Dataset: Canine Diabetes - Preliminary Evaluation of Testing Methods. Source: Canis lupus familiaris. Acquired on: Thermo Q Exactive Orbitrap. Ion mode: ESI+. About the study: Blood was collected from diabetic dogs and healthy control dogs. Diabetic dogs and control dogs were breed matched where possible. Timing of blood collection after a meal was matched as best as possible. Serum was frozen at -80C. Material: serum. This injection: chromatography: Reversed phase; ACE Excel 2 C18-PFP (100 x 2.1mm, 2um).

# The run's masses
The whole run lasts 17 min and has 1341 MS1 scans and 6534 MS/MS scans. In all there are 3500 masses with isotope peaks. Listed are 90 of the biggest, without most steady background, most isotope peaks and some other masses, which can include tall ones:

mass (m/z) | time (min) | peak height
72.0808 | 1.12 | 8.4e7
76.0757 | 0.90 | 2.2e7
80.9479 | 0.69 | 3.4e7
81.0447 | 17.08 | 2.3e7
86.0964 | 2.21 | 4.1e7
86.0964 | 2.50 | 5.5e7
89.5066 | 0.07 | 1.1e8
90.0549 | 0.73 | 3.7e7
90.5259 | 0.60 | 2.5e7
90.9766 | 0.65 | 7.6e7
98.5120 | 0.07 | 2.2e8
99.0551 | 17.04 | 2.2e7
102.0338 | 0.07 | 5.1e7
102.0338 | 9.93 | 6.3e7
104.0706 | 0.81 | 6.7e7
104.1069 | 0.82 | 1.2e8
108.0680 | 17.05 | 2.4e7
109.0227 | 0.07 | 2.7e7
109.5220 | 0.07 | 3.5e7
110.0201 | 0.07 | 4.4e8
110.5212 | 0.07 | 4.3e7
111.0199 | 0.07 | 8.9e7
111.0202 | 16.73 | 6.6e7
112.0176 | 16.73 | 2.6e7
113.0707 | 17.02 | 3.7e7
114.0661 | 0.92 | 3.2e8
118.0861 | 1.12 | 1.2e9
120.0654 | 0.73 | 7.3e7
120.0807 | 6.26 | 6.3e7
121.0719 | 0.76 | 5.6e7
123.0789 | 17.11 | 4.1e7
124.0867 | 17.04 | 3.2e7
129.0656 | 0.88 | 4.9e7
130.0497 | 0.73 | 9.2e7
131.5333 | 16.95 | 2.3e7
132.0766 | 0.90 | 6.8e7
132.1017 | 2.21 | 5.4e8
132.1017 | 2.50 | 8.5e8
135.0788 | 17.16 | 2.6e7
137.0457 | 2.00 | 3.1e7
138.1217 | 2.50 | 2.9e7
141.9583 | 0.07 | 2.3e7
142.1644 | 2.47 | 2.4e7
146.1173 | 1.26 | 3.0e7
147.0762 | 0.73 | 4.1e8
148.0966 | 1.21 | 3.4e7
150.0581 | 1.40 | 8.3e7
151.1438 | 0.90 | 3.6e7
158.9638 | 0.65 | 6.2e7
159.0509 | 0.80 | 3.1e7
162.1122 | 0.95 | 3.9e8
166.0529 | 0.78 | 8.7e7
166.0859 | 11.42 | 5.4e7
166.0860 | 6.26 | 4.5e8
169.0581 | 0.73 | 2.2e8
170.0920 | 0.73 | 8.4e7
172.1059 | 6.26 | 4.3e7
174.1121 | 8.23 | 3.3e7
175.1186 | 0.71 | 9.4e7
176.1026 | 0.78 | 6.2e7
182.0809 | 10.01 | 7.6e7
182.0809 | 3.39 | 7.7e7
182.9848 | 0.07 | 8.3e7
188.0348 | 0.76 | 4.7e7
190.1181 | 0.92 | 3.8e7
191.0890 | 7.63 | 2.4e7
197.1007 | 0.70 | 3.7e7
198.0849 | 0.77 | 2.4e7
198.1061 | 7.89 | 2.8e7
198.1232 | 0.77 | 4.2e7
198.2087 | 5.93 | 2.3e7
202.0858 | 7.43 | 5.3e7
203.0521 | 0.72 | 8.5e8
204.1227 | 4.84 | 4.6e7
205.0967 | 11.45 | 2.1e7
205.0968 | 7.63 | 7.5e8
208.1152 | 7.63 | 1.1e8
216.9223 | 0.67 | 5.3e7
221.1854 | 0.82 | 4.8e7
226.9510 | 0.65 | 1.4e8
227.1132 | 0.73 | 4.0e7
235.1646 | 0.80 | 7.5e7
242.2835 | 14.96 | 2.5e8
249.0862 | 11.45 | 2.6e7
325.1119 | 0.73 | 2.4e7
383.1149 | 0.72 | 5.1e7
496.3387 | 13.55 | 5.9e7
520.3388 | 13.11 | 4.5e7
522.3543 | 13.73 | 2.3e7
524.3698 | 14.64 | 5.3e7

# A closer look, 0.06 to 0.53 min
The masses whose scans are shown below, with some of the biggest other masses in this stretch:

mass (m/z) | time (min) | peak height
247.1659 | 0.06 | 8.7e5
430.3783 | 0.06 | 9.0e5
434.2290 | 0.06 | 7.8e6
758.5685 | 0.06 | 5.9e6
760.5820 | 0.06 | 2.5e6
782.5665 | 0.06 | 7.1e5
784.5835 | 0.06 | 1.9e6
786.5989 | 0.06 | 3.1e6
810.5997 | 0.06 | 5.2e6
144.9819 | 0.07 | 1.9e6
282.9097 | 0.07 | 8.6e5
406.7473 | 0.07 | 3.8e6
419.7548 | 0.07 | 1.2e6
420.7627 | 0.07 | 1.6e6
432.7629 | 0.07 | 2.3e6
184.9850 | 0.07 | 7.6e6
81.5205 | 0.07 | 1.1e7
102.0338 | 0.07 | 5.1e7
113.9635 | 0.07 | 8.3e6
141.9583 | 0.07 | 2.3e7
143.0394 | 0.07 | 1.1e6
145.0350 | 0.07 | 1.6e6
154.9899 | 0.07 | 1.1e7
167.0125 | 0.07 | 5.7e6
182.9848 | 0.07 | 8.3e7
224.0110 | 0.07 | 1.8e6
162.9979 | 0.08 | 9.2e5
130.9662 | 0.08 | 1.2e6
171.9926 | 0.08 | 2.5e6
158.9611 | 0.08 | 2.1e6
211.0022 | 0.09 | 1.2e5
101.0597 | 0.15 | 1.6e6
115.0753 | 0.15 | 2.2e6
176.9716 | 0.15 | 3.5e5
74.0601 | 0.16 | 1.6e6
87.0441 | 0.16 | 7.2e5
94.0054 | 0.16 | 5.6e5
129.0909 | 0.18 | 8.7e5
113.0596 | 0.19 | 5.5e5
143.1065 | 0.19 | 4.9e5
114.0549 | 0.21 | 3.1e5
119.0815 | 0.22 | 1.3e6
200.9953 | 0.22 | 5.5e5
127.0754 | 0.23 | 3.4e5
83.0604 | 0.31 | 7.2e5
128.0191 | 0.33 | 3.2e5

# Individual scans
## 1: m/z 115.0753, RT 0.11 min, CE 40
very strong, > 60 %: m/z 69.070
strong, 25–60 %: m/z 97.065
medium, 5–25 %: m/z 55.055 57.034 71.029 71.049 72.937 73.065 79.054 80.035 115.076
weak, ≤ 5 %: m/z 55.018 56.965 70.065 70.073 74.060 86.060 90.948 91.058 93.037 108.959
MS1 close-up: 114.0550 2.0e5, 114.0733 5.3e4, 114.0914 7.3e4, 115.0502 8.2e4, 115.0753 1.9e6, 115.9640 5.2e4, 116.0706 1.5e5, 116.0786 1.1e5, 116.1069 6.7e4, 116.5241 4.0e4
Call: Likely formula C6H10O2 ([M+H]+, ion C6H11O2+). (p = 0.95). Class: Lactones.
Annotated peaks: m/z 115.076 precursor | m/z 97.065 C6H9O+ loss of H2O | m/z 79.054 C6H7+ loss of 2 H2O | m/z 73.065 C4H9O+ loss of C2H2O | m/z 71.049 C4H7O+ loss of C2H4O | m/z 69.070 C5H9+ loss of CH2O2 | m/z 57.034 C3H5O+ loss of C3H6O | m/z 55.055 C4H7+ loss of C2H4O2

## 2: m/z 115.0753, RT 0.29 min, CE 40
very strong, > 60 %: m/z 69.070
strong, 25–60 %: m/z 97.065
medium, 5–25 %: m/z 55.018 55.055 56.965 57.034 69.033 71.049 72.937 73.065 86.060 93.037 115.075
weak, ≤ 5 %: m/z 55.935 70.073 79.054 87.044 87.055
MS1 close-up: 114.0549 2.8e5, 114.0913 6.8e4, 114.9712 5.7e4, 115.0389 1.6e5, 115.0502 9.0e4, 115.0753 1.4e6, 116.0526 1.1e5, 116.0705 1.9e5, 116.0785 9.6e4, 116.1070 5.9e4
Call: Likely formula C6H10O2 ([M+H]+, ion C6H11O2+). (p = 0.99). Class: Lactones.
Chance of each structure for C6H10O2 [M+H]+: 8% 5-Hexanolide, CC1CCCC(=O)O1 | 7% Caprolactone, O=C1CCCCCO1 | 85% something else
Annotated peaks: m/z 115.075 precursor | m/z 97.065 C6H9O+ loss of H2O | m/z 87.044 C4H7O2+ loss of C2H4 | m/z 73.065 C4H9O+ loss of C2H2O | m/z 71.049 C4H7O+ loss of C2H4O | m/z 69.070 C5H9+ loss of CH2O2 | m/z 69.033 C4H5O+ loss of C2H6O | m/z 57.034 C3H5O+ loss of C3H6O | m/z 55.055 C4H7+ loss of C2H4O2 | m/z 55.018 C3H3O+ loss of C3H8O

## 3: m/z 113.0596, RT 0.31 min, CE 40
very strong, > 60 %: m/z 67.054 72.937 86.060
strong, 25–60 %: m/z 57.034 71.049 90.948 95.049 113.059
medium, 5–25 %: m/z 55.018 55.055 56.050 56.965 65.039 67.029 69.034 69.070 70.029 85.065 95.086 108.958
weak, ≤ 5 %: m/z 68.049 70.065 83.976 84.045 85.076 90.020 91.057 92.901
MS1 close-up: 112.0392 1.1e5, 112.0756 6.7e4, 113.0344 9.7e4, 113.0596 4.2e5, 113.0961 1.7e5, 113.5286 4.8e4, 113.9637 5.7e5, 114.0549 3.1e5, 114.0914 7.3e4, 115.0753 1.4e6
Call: Likely formula C6H8O2 ([M+H]+, ion C6H9O2+). The spectrum may be mixed.

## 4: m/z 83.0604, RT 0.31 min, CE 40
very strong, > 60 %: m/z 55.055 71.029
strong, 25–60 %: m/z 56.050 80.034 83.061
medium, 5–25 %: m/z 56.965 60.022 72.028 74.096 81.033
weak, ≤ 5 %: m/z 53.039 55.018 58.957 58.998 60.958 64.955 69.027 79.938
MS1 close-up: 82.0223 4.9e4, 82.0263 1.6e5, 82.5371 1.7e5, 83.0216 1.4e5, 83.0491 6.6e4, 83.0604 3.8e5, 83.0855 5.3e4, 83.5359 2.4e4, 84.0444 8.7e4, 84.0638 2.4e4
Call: Likely formula C4H6N2 ([M+H]+, ion C4H7N2+). The spectrum may be mixed.

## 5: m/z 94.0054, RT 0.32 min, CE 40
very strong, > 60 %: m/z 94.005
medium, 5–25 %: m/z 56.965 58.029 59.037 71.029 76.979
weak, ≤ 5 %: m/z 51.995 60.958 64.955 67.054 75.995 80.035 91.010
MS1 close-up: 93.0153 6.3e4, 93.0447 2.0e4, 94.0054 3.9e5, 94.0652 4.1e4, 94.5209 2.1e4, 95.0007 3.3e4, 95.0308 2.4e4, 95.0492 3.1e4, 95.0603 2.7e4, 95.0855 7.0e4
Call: Likely Chloroacetamide, NC(=O)CCl (C2H4ClNO, [M+H]+). (p = 0.77). Class: Carboxylic acids and derivatives.
Chance of each structure for C2H4ClNO [M+H]+: 77% Chloroacetamide, NC(=O)CCl | 23% something else
Annotated peaks: m/z 94.005 precursor | m/z 76.979 C2H2ClO+ loss of NH3 | m/z 75.995 C2H3ClN+ loss of H2O | m/z 58.029 C2H4NO+ loss of HCl

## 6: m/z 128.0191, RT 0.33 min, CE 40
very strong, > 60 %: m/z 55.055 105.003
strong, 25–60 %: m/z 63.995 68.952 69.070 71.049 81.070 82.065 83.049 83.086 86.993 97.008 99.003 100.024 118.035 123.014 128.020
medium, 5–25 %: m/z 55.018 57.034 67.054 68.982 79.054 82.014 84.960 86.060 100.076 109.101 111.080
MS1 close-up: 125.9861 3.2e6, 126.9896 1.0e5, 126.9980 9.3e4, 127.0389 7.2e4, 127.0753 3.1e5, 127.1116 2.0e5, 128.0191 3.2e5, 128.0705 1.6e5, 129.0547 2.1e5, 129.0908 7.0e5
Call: Probably not a sample metabolite as such: magnesium adduct ion, MgC3H6NO3+. This scan alone may not settle the call. (p = 0.69) The spectrum may be mixed.

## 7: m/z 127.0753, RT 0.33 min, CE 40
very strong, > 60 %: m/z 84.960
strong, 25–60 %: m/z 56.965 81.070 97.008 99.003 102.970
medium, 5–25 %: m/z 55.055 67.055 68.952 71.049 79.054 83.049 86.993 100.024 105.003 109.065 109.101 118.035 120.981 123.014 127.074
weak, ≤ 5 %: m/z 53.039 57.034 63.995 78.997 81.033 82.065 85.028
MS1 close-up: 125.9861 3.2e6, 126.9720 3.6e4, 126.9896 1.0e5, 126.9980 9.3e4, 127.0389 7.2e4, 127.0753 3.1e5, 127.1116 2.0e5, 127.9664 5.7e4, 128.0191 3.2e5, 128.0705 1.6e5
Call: Likely formula C7H10O2 ([M+H]+, ion C7H11O2+). Some main peaks are unassigned, so the spectrum may be mixed. The spectrum may be mixed.

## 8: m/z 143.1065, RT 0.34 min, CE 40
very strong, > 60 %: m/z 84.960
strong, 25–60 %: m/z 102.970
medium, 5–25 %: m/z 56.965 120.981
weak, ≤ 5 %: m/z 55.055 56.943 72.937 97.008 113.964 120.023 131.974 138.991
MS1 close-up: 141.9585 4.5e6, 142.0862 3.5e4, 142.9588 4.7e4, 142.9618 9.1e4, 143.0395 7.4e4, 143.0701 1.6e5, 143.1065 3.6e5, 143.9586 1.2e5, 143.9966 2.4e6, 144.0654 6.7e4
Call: Best ion formula, uncertain: C8H15O2+. Some main peaks are unassigned, so the spectrum may be mixed. The spectrum may be mixed.

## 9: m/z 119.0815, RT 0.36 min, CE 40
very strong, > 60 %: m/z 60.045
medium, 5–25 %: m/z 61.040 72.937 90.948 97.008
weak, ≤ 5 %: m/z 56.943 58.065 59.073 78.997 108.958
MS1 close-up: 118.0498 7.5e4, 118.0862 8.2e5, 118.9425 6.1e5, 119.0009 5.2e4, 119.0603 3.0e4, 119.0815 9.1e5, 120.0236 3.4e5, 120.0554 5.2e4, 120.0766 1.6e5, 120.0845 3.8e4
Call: Ion formula C4H11N2O2+; adduct and structure open. (p = 0.90).
Annotated peaks: m/z 60.045 C2H6NO+ loss of C2H5NO

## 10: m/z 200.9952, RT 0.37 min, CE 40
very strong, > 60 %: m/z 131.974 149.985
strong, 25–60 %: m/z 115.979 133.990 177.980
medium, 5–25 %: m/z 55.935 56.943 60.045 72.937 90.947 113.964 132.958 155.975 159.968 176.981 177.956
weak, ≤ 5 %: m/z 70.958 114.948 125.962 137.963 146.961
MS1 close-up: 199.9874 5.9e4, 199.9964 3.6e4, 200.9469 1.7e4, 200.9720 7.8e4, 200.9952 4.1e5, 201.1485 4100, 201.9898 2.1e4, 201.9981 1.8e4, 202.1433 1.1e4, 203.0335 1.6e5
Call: Likely inorganic or metal-containing ion. (p = 0.80)

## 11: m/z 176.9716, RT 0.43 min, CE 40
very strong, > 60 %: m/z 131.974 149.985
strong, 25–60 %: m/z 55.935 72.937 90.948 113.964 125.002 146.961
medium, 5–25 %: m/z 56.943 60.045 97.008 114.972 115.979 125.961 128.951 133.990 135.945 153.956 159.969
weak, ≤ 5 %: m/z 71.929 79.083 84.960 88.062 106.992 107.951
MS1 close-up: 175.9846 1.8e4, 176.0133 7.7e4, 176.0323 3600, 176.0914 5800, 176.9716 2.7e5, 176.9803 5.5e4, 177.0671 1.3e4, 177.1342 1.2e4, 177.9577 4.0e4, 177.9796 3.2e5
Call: Likely inorganic or metal-containing ion. (p = 0.80)

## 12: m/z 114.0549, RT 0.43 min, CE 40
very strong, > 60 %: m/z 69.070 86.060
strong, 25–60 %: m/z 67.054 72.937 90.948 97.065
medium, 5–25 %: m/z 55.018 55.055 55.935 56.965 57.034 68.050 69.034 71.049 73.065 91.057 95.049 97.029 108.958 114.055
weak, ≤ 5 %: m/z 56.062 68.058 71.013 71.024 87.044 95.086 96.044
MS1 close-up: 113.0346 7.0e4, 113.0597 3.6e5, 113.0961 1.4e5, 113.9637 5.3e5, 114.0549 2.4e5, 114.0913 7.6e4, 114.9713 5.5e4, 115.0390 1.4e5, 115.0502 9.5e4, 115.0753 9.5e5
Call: Likely formula C5H7NO2 ([M+H]+, ion C5H8NO2+). Some main peaks are unassigned, so the spectrum may be mixed. The spectrum may be mixed.

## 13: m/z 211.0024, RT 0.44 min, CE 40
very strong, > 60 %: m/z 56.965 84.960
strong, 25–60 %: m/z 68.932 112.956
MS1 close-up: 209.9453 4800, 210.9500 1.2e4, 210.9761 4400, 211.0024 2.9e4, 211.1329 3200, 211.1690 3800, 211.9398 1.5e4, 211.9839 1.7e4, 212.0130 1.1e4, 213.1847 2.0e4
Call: Likely inorganic or metal-containing ion. (p = 0.65)

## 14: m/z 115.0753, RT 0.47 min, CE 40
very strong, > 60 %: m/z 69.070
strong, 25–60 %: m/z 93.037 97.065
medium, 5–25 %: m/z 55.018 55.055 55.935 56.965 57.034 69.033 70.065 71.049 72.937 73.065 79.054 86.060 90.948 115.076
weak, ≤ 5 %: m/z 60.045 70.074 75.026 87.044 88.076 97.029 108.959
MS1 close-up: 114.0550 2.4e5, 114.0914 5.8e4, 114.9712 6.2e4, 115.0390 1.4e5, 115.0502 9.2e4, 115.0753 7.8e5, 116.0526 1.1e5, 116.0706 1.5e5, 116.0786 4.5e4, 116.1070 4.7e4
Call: Likely formula C6H10O2 ([M+H]+, ion C6H11O2+). (p = 0.99). Class: Lactones.
Chance of each structure for C6H10O2 [M+H]+: 8% 5-Hexanolide, CC1CCCC(=O)O1 | 7% Caprolactone, O=C1CCCCCO1 | 85% something else
Annotated peaks: m/z 115.076 precursor | m/z 97.065 C6H9O+ loss of H2O | m/z 79.054 C6H7+ loss of 2 H2O | m/z 73.065 C4H9O+ loss of C2H2O | m/z 71.049 C4H7O+ loss of C2H4O | m/z 69.070 C5H9+ loss of CH2O2 | m/z 69.033 C4H5O+ loss of C2H6O | m/z 57.034 C3H5O+ loss of C3H6O | m/z 55.055 C4H7+ loss of C2H4O2 | m/z 55.018 C3H3O+ loss of C3H8O

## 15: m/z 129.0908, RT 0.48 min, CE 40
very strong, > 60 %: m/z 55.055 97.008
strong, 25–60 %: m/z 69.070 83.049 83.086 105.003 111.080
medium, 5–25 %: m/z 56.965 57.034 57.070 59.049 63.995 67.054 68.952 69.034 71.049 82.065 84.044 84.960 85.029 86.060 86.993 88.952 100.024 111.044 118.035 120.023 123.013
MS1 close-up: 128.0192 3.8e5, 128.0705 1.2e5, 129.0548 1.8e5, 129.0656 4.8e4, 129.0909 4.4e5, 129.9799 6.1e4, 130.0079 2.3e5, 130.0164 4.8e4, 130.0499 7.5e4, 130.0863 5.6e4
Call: Likely formula C7H12O2 ([M+H]+, ion C7H13O2+). (p = 0.87).
Annotated peaks: m/z 111.080 C7H11O+ loss of H2O | m/z 85.029 C4H5O2+ loss of C3H8 | m/z 83.086 C6H11+ loss of CH2O2 | m/z 83.049 C5H7O+ loss of C2H6O | m/z 71.049 C4H7O+ loss of C3H6O | m/z 69.070 C5H9+ loss of C2H4O2 | m/z 69.034 C4H5O+ loss of C3H8O | m/z 67.054 C5H7+ loss of C2H6O2 | m/z 59.049 C3H7O+ loss of C4H6O | m/z 57.070 C4H9+ loss of C3H4O2 | m/z 57.034 C3H5O+ loss of C4H8O | m/z 55.055 C4H7+ loss of C3H6O2

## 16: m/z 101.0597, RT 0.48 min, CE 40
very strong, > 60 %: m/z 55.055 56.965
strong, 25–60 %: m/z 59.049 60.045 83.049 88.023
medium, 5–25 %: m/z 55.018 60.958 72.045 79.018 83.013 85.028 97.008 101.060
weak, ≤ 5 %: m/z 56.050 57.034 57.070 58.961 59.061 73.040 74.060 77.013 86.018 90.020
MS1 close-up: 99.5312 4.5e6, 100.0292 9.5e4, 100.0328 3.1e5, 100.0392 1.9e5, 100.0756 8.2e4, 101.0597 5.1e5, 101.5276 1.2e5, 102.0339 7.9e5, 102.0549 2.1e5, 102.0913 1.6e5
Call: Likely formula C5H8O2 ([M+H]+, ion C5H9O2+). Some main peaks are unassigned, so the spectrum may be mixed.

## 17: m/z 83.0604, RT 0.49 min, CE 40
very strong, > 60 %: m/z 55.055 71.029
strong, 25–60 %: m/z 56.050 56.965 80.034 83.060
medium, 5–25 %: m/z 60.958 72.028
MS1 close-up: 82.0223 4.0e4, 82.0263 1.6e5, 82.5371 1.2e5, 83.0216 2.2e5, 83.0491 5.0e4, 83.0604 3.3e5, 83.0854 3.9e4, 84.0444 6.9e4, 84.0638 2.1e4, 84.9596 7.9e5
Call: Likely formula C4H6N2 ([M+H]+, ion C4H7N2+). The spectrum may be mixed.

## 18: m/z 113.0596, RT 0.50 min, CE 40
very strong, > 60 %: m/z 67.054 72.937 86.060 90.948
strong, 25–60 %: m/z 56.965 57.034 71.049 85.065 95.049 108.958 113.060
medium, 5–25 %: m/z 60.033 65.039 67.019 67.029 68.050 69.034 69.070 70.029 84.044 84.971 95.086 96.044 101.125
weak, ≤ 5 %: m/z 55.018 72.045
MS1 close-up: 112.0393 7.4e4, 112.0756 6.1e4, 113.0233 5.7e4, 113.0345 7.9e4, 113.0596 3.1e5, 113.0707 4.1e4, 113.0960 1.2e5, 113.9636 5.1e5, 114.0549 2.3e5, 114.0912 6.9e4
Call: Likely formula C6H8O2 ([M+H]+, ion C6H9O2+). Some main peaks are unassigned, so the spectrum may be mixed. The spectrum may be mixed.

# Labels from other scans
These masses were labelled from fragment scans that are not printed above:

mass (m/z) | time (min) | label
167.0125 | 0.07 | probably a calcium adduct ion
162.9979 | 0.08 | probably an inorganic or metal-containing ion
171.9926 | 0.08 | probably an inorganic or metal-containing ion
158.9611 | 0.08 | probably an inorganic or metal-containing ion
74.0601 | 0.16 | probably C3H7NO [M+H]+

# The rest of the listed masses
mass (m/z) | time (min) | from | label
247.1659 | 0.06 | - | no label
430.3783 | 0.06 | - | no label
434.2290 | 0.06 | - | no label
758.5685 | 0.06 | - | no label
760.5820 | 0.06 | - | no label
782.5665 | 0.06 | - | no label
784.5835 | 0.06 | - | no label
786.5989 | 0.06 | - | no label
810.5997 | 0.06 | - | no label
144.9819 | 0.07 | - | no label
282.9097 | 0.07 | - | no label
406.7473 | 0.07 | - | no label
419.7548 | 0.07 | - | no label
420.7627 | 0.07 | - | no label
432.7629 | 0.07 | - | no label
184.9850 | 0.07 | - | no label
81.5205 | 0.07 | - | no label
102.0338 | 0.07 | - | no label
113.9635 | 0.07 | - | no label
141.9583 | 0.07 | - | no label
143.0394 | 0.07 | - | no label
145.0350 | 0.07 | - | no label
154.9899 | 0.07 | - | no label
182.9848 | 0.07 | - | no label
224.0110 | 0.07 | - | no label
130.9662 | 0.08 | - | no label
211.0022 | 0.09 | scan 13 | probably an inorganic or metal-containing ion
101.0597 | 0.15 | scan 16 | probably C5H8O2 [M+H]+ (the spectrum may be mixed)
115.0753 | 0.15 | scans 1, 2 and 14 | probably C6H10O2 [M+H]+
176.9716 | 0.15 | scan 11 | probably an inorganic or metal-containing ion
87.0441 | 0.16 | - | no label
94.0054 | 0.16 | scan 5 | likely Chloroacetamide, C2H4ClNO [M+H]+
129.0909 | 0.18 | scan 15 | probably C7H12O2 [M+H]+
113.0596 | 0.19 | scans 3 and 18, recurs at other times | probably C6H8O2 [M+H]+ (the spectrum may be mixed) (perhaps background, or a peak's tail)
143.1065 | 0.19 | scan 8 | tentatively C8H15O2+ (the spectrum may be mixed)
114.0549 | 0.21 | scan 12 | probably C5H7NO2 [M+H]+ (the spectrum may be mixed)
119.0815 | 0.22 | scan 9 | C4H11N2O2+
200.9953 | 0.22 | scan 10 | probably an inorganic or metal-containing ion
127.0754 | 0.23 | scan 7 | probably C7H10O2 [M+H]+ (the spectrum may be mixed)
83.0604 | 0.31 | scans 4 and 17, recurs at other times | probably C4H6N2 [M+H]+ (the spectrum may be mixed) (perhaps background, or a peak's tail)
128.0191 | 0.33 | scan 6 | probably a magnesium adduct ion